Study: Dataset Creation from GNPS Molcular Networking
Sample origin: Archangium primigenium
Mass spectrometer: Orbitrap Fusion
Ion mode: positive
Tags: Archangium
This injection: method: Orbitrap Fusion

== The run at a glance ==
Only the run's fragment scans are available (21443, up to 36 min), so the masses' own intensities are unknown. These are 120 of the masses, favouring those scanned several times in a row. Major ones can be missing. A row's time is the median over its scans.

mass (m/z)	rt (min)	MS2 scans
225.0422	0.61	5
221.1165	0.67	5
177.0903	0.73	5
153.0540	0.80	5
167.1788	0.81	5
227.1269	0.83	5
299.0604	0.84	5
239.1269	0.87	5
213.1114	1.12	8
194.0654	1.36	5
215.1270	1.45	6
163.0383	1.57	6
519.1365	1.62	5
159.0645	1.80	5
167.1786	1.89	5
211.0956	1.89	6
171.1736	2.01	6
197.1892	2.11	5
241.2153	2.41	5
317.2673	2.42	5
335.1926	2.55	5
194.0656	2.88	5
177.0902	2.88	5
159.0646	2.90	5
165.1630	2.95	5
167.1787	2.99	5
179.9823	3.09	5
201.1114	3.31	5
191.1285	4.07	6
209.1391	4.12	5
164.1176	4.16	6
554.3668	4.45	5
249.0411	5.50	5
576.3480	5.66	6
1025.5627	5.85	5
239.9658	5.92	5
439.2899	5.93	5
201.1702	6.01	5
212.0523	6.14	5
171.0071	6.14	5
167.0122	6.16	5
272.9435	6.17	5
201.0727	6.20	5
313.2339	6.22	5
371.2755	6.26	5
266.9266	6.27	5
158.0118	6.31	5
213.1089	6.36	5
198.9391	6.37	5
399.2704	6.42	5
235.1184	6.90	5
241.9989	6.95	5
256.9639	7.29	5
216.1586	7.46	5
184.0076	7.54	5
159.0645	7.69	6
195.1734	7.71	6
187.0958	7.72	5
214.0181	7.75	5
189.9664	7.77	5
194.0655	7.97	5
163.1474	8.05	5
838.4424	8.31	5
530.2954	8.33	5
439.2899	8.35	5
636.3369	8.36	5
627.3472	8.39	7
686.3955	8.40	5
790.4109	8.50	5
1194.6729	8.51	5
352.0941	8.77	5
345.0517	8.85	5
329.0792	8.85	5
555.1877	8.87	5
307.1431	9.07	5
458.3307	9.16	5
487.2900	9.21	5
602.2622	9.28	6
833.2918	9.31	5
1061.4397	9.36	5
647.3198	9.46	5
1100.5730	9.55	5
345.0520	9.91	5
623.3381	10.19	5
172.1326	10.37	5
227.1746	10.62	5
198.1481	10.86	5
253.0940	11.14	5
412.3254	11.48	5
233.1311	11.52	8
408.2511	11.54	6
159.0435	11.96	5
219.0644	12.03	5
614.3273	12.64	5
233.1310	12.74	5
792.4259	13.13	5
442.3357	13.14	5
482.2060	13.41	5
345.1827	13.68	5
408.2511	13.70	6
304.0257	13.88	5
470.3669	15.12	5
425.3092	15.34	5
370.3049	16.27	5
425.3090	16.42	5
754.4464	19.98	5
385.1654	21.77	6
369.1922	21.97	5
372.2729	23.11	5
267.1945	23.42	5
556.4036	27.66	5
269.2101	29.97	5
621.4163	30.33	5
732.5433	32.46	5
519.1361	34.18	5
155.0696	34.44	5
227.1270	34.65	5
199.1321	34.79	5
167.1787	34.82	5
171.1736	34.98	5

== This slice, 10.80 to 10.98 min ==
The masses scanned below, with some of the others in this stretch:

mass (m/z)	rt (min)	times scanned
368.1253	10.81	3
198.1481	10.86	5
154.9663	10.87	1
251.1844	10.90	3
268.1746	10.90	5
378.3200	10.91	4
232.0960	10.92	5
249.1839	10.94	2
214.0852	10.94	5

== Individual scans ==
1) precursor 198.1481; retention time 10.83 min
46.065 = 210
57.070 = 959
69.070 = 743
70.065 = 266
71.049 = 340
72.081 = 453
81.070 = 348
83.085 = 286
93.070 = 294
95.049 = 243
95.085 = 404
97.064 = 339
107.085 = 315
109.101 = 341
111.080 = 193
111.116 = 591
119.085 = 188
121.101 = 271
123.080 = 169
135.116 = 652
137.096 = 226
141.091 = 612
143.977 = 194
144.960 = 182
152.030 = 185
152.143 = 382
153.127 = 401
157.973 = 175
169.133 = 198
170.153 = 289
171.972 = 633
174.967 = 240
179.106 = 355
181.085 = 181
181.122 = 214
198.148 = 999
Ion formula C11H20NO2+; adduct and structure open. (p = 0.99)

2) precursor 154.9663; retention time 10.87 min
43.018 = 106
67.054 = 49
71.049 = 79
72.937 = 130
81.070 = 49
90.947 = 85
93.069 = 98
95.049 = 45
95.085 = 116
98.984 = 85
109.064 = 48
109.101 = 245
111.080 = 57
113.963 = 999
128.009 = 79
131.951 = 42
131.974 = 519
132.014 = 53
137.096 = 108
Likely iron adduct ion: FeC4H5NO2+. (p = 0.97)

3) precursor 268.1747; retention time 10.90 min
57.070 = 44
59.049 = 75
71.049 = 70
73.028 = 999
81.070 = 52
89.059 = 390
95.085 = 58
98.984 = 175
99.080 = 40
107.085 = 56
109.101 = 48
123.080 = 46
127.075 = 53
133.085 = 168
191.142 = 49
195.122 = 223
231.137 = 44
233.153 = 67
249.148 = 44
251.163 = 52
C11H26NO6+; most likely C11H22O6 as [M+NH4]+. No structure assigned. (p = 0.97)

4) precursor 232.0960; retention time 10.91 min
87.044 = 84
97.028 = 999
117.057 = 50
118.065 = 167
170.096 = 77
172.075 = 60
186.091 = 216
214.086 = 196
C13H14NO3+; most likely C13H13NO3 as [M+H]+. No structure assigned. (p = 0.94)

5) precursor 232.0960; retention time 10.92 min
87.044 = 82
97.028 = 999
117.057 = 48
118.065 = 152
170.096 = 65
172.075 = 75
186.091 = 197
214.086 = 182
C13H14NO3+; most likely C13H13NO3 as [M+H]+. No structure assigned. (p = 0.95)

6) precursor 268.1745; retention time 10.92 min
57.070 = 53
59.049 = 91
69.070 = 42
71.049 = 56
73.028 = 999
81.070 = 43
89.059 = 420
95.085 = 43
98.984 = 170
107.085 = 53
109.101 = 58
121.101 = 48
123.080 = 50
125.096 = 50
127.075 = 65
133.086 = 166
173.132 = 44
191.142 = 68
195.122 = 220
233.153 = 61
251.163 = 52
C11H26NO6+; most likely C11H22O6 as [M+NH4]+. No structure assigned. (p = 0.98)

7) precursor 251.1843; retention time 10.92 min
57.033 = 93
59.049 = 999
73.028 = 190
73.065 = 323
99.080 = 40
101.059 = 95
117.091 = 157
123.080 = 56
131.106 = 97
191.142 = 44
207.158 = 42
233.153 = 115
C12H27O5+; most likely C12H26O5 as [M+H]+. No structure assigned. (p = 1.00) Likely class: Organooxygen compounds.

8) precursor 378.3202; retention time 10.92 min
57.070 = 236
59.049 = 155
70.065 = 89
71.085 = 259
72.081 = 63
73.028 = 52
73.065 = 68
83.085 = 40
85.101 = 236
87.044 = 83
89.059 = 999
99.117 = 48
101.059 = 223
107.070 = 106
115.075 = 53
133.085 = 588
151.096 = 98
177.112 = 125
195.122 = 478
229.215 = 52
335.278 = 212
Ion formula C20H44NO5+; adduct and structure open. (p = 0.99) Likely class: Organooxygen compounds.

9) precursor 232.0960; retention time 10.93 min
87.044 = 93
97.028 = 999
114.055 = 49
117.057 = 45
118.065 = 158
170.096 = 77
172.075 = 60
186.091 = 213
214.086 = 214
C13H14NO3+; most likely C13H13NO3 as [M+H]+. No structure assigned. (p = 0.95)

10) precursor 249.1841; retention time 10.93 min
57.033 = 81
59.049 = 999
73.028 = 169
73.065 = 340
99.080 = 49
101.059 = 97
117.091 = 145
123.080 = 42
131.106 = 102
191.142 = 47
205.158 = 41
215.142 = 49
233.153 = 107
Ion formula C16H25O2+; adduct and structure open. (p = 0.97)

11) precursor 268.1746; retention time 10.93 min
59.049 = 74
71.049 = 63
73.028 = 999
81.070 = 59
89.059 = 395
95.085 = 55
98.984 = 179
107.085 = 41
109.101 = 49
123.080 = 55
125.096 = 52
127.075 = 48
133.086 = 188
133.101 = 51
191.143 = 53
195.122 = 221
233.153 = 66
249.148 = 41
C11H26NO6+; most likely C11H22O6 as [M+NH4]+. No structure assigned. (p = 0.98)

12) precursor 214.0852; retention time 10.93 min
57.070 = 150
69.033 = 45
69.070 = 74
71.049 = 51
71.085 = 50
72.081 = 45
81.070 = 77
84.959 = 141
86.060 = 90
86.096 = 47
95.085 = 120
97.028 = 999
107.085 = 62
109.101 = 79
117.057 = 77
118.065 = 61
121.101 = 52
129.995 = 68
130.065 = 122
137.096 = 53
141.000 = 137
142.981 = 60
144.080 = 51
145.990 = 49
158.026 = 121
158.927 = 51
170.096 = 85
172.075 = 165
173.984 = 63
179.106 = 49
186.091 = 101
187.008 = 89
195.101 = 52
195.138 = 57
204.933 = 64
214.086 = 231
Elutes with scan 4, and together they fit one molecule, C13H13NO3, as [M+H]+ there and [M+H-H2O]+ here. The ion is then C13H12NO2+.

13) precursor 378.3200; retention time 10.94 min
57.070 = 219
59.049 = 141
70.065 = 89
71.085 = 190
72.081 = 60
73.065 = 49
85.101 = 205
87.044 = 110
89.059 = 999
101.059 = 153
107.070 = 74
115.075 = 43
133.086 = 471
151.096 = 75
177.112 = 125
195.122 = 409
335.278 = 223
Ion formula C20H44NO5+; adduct and structure open. (p = 0.99) Likely class: Organooxygen compounds.

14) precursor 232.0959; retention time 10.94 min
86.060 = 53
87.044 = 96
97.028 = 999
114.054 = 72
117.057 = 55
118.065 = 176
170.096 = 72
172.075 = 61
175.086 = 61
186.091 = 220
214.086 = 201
C13H14NO3+; most likely C13H13NO3 as [M+H]+. No structure assigned. (p = 0.95)

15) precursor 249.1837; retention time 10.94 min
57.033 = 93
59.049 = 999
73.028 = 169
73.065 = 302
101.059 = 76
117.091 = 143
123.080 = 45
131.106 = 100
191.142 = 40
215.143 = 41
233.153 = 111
Ion formula C16H25O2+; adduct and structure open. (p = 0.97)

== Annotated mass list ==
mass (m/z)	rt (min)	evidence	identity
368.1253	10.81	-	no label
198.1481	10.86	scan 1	C11H20NO2+
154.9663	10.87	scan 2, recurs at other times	probably an iron adduct ion (perhaps background, or a peak's tail)
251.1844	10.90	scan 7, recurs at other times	probably C12H26O5 [M+H]+ (perhaps background, or a peak's tail)
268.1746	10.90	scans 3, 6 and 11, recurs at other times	probably C11H22O6 [M+NH4]+ (perhaps background, or a peak's tail)
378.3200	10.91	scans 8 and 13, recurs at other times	C20H44NO5+ (perhaps background, or a peak's tail)
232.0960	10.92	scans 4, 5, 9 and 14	probably C13H13NO3 [M+H]+
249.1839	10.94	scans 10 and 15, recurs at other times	C16H25O2+ (perhaps background, or a peak's tail)
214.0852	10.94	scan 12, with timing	probably [M+H-H2O]+ of the molecule that gives 232.0960 (C13H13NO3)

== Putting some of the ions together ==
- At 10.92 min, 2 masses probably come from one molecule, C13H13NO3: 232.0960 [M+H]+ and 214.0852 [M+H-H2O]+.